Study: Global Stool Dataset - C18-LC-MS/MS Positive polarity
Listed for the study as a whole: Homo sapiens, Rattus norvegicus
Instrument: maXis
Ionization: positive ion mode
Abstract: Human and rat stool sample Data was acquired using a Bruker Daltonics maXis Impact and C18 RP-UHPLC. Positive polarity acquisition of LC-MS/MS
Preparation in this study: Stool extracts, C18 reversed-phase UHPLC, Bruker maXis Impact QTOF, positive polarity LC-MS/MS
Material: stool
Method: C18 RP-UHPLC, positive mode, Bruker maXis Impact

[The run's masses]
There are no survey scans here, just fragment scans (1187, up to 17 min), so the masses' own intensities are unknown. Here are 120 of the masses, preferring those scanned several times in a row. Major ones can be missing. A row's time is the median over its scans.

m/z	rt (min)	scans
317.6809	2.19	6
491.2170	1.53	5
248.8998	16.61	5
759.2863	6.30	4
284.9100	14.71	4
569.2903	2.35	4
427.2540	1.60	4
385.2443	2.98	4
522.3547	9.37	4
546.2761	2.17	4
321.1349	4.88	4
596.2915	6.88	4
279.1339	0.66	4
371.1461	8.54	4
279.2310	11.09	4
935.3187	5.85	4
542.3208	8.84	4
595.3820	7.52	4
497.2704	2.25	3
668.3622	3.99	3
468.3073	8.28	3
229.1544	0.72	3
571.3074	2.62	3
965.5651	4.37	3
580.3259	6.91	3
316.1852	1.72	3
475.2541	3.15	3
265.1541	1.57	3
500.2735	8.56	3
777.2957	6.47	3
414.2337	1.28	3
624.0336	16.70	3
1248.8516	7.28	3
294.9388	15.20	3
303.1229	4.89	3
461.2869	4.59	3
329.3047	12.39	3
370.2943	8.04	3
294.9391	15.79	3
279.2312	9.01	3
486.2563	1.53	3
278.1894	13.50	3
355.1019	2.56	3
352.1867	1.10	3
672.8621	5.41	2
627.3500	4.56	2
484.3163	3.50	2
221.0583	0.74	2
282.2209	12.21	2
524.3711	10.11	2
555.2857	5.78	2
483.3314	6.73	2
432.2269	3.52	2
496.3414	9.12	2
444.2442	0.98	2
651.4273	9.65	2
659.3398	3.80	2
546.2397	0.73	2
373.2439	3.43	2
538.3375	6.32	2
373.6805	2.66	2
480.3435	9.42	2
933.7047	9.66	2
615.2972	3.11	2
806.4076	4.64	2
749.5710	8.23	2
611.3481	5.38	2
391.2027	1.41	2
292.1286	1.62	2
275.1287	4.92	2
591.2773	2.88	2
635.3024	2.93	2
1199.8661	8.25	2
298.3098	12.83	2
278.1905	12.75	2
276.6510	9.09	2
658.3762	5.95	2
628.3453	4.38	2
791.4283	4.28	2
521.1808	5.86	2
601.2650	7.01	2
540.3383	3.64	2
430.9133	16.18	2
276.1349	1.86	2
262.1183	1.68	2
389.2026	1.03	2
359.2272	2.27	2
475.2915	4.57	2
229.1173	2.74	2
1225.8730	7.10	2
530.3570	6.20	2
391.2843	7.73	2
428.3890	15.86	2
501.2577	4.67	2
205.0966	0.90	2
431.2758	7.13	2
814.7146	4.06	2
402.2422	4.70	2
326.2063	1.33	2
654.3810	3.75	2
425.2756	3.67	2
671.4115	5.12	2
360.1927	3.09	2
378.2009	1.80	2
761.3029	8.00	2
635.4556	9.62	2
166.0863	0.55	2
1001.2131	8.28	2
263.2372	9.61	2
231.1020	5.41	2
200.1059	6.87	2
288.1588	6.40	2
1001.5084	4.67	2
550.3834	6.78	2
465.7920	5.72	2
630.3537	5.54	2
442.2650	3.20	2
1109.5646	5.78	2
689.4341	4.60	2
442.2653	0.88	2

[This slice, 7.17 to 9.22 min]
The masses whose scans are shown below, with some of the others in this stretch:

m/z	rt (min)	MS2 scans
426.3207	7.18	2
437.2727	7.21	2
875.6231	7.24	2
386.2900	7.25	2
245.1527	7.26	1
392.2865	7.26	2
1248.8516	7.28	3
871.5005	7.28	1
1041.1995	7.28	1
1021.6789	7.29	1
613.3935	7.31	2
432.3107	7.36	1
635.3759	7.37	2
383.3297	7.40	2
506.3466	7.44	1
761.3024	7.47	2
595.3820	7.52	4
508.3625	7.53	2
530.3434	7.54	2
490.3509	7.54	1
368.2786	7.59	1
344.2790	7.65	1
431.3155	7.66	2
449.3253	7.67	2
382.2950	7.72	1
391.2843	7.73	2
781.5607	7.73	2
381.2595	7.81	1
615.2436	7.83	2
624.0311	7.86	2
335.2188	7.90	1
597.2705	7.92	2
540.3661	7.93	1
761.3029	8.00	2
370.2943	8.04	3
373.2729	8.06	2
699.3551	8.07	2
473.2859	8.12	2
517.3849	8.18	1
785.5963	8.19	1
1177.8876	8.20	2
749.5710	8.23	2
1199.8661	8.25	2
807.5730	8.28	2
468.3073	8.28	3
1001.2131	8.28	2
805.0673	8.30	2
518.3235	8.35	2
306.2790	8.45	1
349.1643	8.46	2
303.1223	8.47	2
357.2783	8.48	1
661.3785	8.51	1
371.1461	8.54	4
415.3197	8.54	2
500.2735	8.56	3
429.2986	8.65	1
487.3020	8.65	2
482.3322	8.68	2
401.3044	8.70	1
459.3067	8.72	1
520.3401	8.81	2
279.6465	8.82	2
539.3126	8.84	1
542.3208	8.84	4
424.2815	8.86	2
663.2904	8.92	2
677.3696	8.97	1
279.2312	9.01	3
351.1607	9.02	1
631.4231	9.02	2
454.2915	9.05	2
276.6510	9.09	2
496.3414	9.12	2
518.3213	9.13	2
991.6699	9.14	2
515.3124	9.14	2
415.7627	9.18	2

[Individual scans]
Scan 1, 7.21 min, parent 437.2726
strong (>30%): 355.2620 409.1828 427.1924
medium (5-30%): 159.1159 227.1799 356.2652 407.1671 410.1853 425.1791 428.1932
Fragments with one fitting formula: 159.1159 C12H15+.

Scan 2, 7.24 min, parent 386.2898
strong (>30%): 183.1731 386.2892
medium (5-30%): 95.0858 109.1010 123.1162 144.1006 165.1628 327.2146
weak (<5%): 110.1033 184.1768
Likely formula C21H39NO5 ([M+H]+, ion C21H40NO5+).
Peak assignments: 95.0858 C7H11+ | 109.1010 C8H13+ | 123.1162 C9H15+ | 144.1006 C7H14NO2+ | 165.1628 C12H21+ | 183.1731 C12H23O+ | 327.2146 C18H31O5+ | 386.2892 C21H40NO5+ (precursor)

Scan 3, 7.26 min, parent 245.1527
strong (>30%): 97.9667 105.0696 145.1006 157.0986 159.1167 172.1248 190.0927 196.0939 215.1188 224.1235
Tentative composition C16H21O2+. Some main peaks are unassigned, so the spectrum may be mixed.

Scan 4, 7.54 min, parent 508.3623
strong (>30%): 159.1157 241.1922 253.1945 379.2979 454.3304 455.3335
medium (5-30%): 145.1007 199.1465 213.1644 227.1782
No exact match. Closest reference: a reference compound, CC(CCC(O)CCO)C1CCC2C3C(O)CC4CC(O)CCC4(C)C3CC(O)C12C ([M+H-H2O]+ 421.3312), shifted by +87.0320 (+C3H5NO2). (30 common, 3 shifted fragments) That gives C29H50NO6+. The formula is firmer than the structure.
Peak assignments: 145.1007 C11H13+ | 159.1157 C12H15+ | 199.1465 C15H19+ | 213.1644 C16H21+ | 227.1782 C17H23+ | 253.1945 C19H25+ | 454.3304 C29H44NO3+

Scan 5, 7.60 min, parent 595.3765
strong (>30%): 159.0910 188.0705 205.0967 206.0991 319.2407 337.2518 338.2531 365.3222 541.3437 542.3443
Formula C35H50N2O6, ion [M+H]+. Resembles Trp-CA (OC1CCC2(C)C(C1)CC(O)C1C2CC(O)C2(C)C(C(C)CCC(=O)NC(Cc3c[nH]c4ccccc34)C(=O)O)CCC12) but not peak for peak; possibly an isomer.
Peak assignments: 159.0910 C10H11N2+ | 188.0705 C11H10NO2+ | 205.0967 C11H13N2O2+ | 319.2407 C24H31+ | 337.2518 C24H33O+ | 541.3437 C35H45N2O3+ | 542.3443 C32H48NO6+

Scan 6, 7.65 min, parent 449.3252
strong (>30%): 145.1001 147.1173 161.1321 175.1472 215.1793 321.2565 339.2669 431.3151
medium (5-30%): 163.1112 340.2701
Ion formula C27H45O5+; adduct and structure open. Likely class: Steroids and steroid derivatives.
Peak assignments: 145.1001 C11H13+ | 147.1173 C11H15+ | 161.1321 C12H17+ | 163.1112 C11H15O+ | 175.1472 C13H19+ | 215.1793 C16H23+ | 321.2565 C24H33+ | 339.2669 C24H35O+ | 431.3151 C27H43O4+

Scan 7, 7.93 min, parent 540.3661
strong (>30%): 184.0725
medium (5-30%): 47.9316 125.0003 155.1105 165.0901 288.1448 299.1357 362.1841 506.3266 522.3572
Tentative composition C26H55NO8P+.
Peak assignments: 125.0003 C2H6O4P+ | 165.0901 C10H13O2+ | 184.0725 C5H15NO4P+ | 522.3572 C26H53NO7P+

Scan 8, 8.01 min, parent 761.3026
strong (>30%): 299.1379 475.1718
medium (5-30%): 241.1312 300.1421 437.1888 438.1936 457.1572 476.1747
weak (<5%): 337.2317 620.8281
Tentative composition C39H45N4O12+.
Peak assignments: 299.1379 C17H19N2O3+ | 337.2317 C15H33N2O6+

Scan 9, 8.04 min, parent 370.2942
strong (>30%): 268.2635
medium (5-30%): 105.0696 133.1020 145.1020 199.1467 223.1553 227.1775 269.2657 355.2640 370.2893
Tentative composition C21H40NO4+.
Peak assignments: 105.0696 C8H9+ | 133.1020 C10H13+ | 199.1467 C15H19+ | 268.2635 C17H34NO+

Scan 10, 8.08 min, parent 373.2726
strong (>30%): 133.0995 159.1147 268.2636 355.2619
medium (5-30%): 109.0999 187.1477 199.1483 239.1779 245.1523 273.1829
[M+H-2H2O]+ of C24H40O5: cholic acid, CC(CCC(=O)O)C1CCC2C3C(O)CC4CC(O)CCC4(C)C3CC(O)C12C, or an isomer much like it. Likely class: Steroids and steroid derivatives.
Structure candidates for C24H40O5 [M+H-2H2O]+, most likely first: 0.48 cholic acid, CC(CCC(=O)O)C1CCC2C3C(O)CC4CC(O)CCC4(C)C3CC(O)C12C | 0.05 3alpha,12alpha,15alpha-Trihydroxy-5beta-cholan-24-oic Acid, CC(CCC(=O)O)C1CC(O)C2C3CCC4CC(O)CCC4(C)C3CC(O)C12C | 0.05 avicholic acid, CC(CCC(=O)O)C1C(O)CC2C3C(O)CC4CC(O)CCC4(C)C3CCC21C | 0.04 Cygnocholic acid, CC(CCC(=O)O)C1CC(O)C2C3C(O)CC4CC(O)CCC4(C)C3CCC12C | 0.04 1,3,12-Trihydroxycholan-24-oic acid, CC(CCC(=O)O)C1CCC2C3CCC4CC(O)CC(O)C4(C)C3CC(O)C12C | 0.34 something else
Peak assignments: 109.0999 C8H13+ | 187.1477 C14H19+ | 199.1483 C15H19+ | 239.1779 C18H23+ | 245.1523 C16H21O2+ | 273.1829 C18H25O2+ | 355.2619 C24H35O2+

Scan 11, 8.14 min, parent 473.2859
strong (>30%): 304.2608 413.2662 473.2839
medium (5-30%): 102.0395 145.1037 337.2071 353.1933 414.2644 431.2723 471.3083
Tentative composition C26H42NaO6+. A better scan would help confirm this.
Peak assignments: 413.2662 C24H38NaO4+ | 473.2839 C26H42NaO6+ (precursor)

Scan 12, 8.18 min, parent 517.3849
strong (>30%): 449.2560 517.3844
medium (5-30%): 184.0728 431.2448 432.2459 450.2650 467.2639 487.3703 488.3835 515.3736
Unassigned.

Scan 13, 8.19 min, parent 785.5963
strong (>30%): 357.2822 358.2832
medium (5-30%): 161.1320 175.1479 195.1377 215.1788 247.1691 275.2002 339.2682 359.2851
Ion formula C48H81O8+; adduct and structure open.

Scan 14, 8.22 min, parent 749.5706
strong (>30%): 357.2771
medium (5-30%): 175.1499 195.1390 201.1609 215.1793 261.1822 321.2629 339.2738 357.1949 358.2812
Tentative composition C48H77O6+. A better scan would help confirm this.
Peak assignments: 215.1793 C16H23+ | 321.2629 C17H37O5+ | 357.2771 C24H37O2+

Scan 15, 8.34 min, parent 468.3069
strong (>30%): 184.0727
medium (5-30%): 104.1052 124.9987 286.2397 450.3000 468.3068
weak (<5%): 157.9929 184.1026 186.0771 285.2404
Ion formula C22H47NO7P+; adduct and structure open. Likely class: Glycerophospholipids.
Peak assignments: 124.9987 C2H6O4P+ | 184.0727 C5H15NO4P+ | 285.2404 C17H33O3+ | 450.3000 C22H45NO6P+ | 468.3068 C22H47NO7P+ (precursor)

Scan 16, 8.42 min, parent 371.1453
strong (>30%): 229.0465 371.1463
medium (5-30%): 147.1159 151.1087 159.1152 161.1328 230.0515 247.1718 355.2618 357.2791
Tentative composition C19H24NaO6+.
Peak assignments: 147.1159 C11H15+ | 151.1087 C8H16NaO+ | 161.1328 C12H17+ | 229.0465 C11H10NaO4+ | 371.1463 C19H24NaO6+ (precursor)

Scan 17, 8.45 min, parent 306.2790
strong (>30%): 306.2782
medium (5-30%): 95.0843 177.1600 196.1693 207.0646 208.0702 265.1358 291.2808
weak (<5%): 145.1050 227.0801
Tentative composition C20H36NO+.

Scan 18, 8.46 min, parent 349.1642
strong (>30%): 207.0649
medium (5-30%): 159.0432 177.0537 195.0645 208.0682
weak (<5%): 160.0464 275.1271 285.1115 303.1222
[M+H]+ of C19H24O6; a weak lead is Mycophenolic acid ethyl ester, CCOC(=O)CCC(C)=CCc1c(O)c2c(c(C)c1OC)COC2=O or something close to it. Likely class: Isocoumarans.
Structure candidates for C19H24O6 [M+H]+, most likely first: 0.40 Mycophenolic acid ethyl ester, CCOC(=O)CCC(C)=CCc1c(O)c2c(c(C)c1OC)COC2=O | 0.07 COC(=O)CC(C)C(C)=CCc1c(O)c2c(c(C)c1OC)COC2=O | 0.05 CCC(CC(C)=CCc1c(O)c2c(c(C)c1OC)COC2=O)C(=O)O | 0.03 COc1c(C)c2c(c(O)c1CC=C(C)C(C)C(C)C(=O)O)C(=O)OC2 | 0.03 COC(=O)C(C)CC(C)=CCc1c(O)c2c(c(C)c1OC)COC2=O | 0.42 something else
Peak assignments: 159.0432 C10H7O2+ | 177.0537 C10H9O3+ | 195.0645 C10H11O4+ | 207.0649 C11H11O4+ | 275.1271 C16H19O4+ | 285.1115 C17H17O4+

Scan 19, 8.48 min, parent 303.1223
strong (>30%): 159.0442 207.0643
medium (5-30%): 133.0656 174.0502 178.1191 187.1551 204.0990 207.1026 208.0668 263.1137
Ion formula C17H19O5+; adduct and structure open. Some main peaks are unassigned, so the spectrum may be mixed.

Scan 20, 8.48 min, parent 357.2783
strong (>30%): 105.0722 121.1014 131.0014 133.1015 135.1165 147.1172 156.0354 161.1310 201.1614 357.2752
Ion formula C24H37O2+; adduct and structure open. Likely class: Steroids and steroid derivatives.
Peak assignments: 121.1014 C9H13+ | 133.1015 C10H13+ | 135.1165 C10H15+ | 147.1172 C11H15+ | 161.1310 C12H17+ | 357.2752 C24H37O2+ (precursor)

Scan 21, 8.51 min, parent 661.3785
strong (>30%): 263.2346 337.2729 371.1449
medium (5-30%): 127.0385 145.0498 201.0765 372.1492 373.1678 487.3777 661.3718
Tentative composition C33H57O13+.
Peak assignments: 127.0385 C6H7O3+ | 145.0498 C6H9O4+ | 201.0765 C9H13O5+ | 263.2346 C18H31O+ | 337.2729 C21H37O3+ | 373.1678 C14H29O11+ | 487.3777 C31H51O4+ | 661.3718 C33H57O13+ (precursor)

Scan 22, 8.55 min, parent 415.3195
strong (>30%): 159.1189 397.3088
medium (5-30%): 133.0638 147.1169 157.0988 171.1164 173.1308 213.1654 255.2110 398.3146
Likely formula C27H46O5 ([M+H-2H2O]+, ion C27H43O3+). Likely class: Steroids and steroid derivatives.
Structure candidates for C27H46O5 [M+H-2H2O]+, most likely first: 0.10 1beta,3alpha,7alpha-trihydroxy-5beta-cholestan-26-oic acid, CC(CCCC(C)C1CCC2C3C(O)CC4CC(O)CC(O)C4(C)C3CCC12C)C(=O)O | 0.09 trihydroxycholestanoic acid, CC(CCCC(C)C1CCC2C3C(O)CC4CC(O)CCC4(C)C3CC(O)C12C)C(=O)O | 0.05 CC(CCCC(C)C1CC(O)C2C3C(O)CC4CC(O)CCC4(C)C3CCC12C)C(=O)O | 0.76 something else
Peak assignments: 133.0638 C9H9O+ | 147.1169 C11H15+ | 171.1164 C13H15+ | 255.2110 C19H27+ | 397.3088 C27H41O2+

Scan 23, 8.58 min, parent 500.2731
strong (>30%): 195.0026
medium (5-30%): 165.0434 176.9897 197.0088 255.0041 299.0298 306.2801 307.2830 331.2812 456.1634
Tentatively the lipid LPE 18:2 (C23H44NO7P, [M+Na]+).
Peak assignments: 195.0026 C3H9NaO6P+ | 306.2801 C20H36NO+ | 331.2812 C19H39O4+

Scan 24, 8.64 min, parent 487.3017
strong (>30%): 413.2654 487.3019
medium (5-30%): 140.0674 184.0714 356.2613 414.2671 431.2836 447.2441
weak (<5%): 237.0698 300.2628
Tentative composition C27H44NaO6+. A better scan would help confirm this.

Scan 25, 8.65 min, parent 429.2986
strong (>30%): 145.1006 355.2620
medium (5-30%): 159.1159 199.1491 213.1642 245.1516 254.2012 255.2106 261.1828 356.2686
Likely formula C27H44O6 ([M+H-2H2O]+, ion C27H41O4+). Likely class: Steroids and steroid derivatives.
Structure candidates for C27H44O6 [M+H-2H2O]+, most likely first: 0.19 CCC(=O)OC1CCC2(C)C(C1)CC(O)C1C2CC(O)C2(C)C(C(C)CCC(=O)O)CCC12 (in silico) | 0.81 something else
Peak assignments: 145.1006 C11H13+ | 159.1159 C12H15+ | 213.1642 C16H21+ | 245.1516 C16H21O2+ | 254.2012 C19H26+• | 255.2106 C19H27+ | 261.1828 C17H25O2+ | 355.2620 C24H35O2+ | 356.2686 C24H36O2+•

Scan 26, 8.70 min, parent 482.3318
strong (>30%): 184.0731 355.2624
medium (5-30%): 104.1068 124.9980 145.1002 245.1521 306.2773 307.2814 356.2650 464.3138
Fragments with one fitting formula: 145.1002 C11H13+, 104.1068 C5H14NO+.

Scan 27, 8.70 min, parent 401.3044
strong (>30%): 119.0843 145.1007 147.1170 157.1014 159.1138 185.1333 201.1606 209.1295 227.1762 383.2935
Likely CCOC(=O)CCC(C)C1CCC2C3C(O)CC4CC(O)CCC4(C)C3CC(O)C12C or a close isomer (C26H44O5, [M+H-2H2O]+). Likely class: Steroids and steroid derivatives.
Structure candidates for C26H44O5 [M+H-2H2O]+, most likely first: 0.40 CCOC(=O)CCC(C)C1CCC2C3C(O)CC4CC(O)CCC4(C)C3CC(O)C12C | 0.05 CCOC(=O)CCC(C)C1CCC2C3C(O)C(O)C4CC(O)CCC4(C)C3CCC12C | 0.05 CCOC(=O)CC(O)C(C)C1CCC2C3CCC4CC(O)CCC4(C)C3CC(O)C12C | 0.50 something else
Peak assignments: 119.0843 C9H11+ | 145.1007 C11H13+ | 147.1170 C11H15+ | 157.1014 C12H13+ | 383.2935 C26H39O2+

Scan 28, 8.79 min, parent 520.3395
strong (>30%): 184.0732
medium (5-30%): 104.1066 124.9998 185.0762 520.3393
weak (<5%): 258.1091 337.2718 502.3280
LPC 18:2, C26H50NO7P, [M+H]+; lysophosphatidylcholine by its class-specific fragments.
Peak assignments: 104.1066 C5H14NO+ | 124.9998 C2H6O4P+ | 184.0732 C5H15NO4P+ | 502.3280 C26H49NO6P+ | 520.3393 C26H51NO7P+ (precursor)

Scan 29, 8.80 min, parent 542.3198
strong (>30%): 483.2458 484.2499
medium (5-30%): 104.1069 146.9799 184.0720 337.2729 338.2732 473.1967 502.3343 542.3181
Elutes with scan 28, and together they fit one molecule, C26H50NO7P, as [M+H]+ there and [M+Na]+ here. That would make the ion C26H50NNaO7P+.
Peak assignments: 104.1069 C5H14NO+ | 483.2458 C23H41NaO7P+ | 542.3181 C26H50NNaO7P+ (precursor)

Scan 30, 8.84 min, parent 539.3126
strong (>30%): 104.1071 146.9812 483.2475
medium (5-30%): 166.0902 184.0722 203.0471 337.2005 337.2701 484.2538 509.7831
Neutral losses: C4H8 to 483.2475. Fragments with one fitting formula: 104.1071 C5H14NO+.

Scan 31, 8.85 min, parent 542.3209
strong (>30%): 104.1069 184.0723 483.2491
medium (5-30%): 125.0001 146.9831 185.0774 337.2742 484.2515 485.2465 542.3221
Elutes with scan 28, and the two masses fit one molecule, C26H50NO7P, as [M+H]+ there and [M+Na]+ here. That would make the ion C26H50NNaO7P+.
Peak assignments: 104.1069 C5H14NO+ | 146.9831 C4H4O4P+ | 337.2742 C21H37O3+ | 483.2491 C23H41NaO7P+ | 542.3221 C26H50NNaO7P+ (precursor)

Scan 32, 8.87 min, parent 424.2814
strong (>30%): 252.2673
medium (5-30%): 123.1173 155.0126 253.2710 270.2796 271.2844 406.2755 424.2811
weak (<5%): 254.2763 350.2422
Tentatively the lipid LPE O-15:1 (C20H42NO6P, [M+H]+).
Peak assignments: 123.1173 C9H15+ | 252.2673 C17H34N+ | 270.2796 C17H36NO+ | 350.2422 C17H37NO4P+ | 424.2811 C20H43NO6P+ (precursor)

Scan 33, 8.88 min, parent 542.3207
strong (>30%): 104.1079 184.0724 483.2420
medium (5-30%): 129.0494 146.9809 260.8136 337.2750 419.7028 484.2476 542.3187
Elutes with scan 28, and the two masses fit one molecule, C26H50NO7P, as [M+H]+ there and [M+Na]+ here. So this ion is probably C26H50NNaO7P+.

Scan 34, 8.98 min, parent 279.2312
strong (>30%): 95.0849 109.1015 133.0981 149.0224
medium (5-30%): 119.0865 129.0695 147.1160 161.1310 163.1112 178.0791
Ion formula C18H31O2+; adduct and structure open. Some main peaks are unassigned, so the spectrum may be mixed.

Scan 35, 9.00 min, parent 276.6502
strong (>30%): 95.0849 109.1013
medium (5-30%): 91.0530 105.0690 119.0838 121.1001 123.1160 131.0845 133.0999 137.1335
No confident match or formula.

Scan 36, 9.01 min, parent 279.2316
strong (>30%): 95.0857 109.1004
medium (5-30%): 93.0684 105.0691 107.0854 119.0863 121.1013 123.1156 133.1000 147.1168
Likely the lipid FA 18:3 (C18H30O2, [M+H]+).
Peak assignments: 95.0857 C7H11+ | 105.0691 C8H9+ | 107.0854 C8H11+ | 109.1004 C8H13+ | 119.0863 C9H11+ | 121.1013 C9H13+ | 123.1156 C9H15+ | 133.1000 C10H13+ | 147.1168 C11H15+

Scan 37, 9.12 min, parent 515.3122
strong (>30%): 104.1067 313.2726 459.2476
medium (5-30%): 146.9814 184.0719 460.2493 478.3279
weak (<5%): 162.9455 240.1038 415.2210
Neutral losses: C4H8 to 459.2476. Fragments with one fitting formula: 104.1067 C5H14NO+.

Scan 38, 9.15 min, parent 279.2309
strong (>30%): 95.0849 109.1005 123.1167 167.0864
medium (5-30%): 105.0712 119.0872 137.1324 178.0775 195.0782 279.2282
Ion formula C18H31O2+; adduct and structure open.

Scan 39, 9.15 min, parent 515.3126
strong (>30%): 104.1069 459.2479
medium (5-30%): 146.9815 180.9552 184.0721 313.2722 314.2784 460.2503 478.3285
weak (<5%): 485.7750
Neutral losses: C4H8 to 459.2479. Fragments with one fitting formula: 104.1069 C5H14NO+.

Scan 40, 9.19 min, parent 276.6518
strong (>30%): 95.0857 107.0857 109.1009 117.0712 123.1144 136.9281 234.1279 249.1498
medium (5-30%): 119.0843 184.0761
No confident match or formula.

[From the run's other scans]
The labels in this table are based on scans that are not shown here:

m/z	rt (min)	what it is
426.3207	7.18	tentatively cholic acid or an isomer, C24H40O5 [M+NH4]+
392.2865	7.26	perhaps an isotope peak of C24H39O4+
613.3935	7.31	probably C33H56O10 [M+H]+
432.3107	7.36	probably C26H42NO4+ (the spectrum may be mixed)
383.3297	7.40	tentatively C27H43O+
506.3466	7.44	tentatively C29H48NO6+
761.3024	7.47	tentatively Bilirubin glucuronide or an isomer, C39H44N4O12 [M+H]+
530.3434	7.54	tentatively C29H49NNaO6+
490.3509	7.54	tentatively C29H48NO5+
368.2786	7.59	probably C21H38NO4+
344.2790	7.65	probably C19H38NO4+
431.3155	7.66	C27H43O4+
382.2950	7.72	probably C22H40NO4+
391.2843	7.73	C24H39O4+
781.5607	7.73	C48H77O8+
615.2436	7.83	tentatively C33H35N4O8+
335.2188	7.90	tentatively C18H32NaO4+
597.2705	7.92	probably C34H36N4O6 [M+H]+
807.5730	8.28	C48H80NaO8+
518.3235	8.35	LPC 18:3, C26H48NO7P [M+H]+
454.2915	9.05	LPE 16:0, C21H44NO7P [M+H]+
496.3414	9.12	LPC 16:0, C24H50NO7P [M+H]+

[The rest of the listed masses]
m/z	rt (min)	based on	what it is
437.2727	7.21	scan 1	not assigned
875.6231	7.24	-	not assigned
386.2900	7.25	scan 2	probably C21H39NO5 [M+H]+
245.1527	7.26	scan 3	tentatively C16H21O2+ (the spectrum may be mixed)
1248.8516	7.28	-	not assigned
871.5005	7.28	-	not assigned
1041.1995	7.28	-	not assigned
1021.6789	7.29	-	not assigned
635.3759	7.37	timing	probably [M+Na]+ of the molecule that gives 613.3935 (C33H56O10)
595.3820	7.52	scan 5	tentatively Trp-CA or an isomer, C35H50N2O6 [M+H]+
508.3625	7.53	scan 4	C29H50NO6+
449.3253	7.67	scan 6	C27H45O5+
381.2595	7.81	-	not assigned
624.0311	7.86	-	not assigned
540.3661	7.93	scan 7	tentatively C26H55NO8P+
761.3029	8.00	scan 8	tentatively C39H45N4O12+
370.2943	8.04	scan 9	tentatively C21H40NO4+
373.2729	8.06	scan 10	cholic acid or an isomer, C24H40O5 [M+H-2H2O]+
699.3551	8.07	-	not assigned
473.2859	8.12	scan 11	tentatively C26H42NaO6+
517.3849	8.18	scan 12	not assigned
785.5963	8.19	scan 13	probably C48H81O8+
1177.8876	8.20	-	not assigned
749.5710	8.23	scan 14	tentatively C48H77O6+
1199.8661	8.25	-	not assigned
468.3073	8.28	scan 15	C22H47NO7P+
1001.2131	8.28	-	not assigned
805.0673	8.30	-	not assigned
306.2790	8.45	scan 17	tentatively C20H36NO+
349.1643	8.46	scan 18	tentatively Mycophenolic acid ethyl ester or an isomer, C19H24O6 [M+H]+
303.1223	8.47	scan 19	probably C17H19O5+ (the spectrum may be mixed)
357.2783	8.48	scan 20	C24H37O2+
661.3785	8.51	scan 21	tentatively C33H57O13+
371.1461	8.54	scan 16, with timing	probably [M+Na]+ of the molecule that gives 349.1643 (tentatively Mycophenolic acid ethyl ester or an isomer)
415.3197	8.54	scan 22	probably C27H46O5 [M+H-2H2O]+
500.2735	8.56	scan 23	tentatively LPE 18:2, C23H44NO7P [M+Na]+
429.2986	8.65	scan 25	probably C27H44O6 [M+H-2H2O]+
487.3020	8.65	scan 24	tentatively C27H44NaO6+
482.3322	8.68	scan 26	not assigned
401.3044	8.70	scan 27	likely CCOC(=O)CCC(C)C1CCC2C3C(O)CC4CC(O)CCC4(C)C3CC(O)C12C or an isomer, C26H44O5 [M+H-2H2O]+
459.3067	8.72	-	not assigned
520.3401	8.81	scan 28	LPC 18:2, C26H50NO7P [M+H]+
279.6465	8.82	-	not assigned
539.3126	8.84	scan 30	not assigned
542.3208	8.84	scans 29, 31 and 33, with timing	probably [M+Na]+ of the molecule that gives 520.3401 (LPC 18:2)
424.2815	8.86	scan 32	tentatively LPE O-15:1, C20H42NO6P [M+H]+
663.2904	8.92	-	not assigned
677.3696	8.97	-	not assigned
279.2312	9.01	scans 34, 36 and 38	likely FA 18:3, C18H30O2 [M+H]+
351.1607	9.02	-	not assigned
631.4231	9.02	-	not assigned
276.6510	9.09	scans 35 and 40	not assigned
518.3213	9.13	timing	probably [M+Na]+ of the molecule that gives 496.3414 (LPC 16:0)
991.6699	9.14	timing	probably [2M+H]+ of the molecule that gives 496.3414 (LPC 16:0)
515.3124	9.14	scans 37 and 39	not assigned
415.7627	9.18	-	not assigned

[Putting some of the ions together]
- At 7.31 min, 2 masses probably come from one molecule, C33H56O10: 613.3935 [M+H]+ and 635.3759 [M+Na]+.
- At 8.46 min, 2 masses probably come from one molecule, tentatively Mycophenolic acid ethyl ester or an isomer (C19H24O6): 349.1643 [M+H]+ and 371.1461 [M+Na]+.
- At 8.81 min, 2 masses probably come from one molecule, LPC 18:2 (C26H50NO7P): 520.3401 [M+H]+ and 542.3208 [M+Na]+.
- At 9.12 min, 3 masses probably come from one molecule, LPC 16:0 (C24H50NO7P): 496.3414 [M+H]+, 518.3213 [M+Na]+ and 991.6699 [2M+H]+.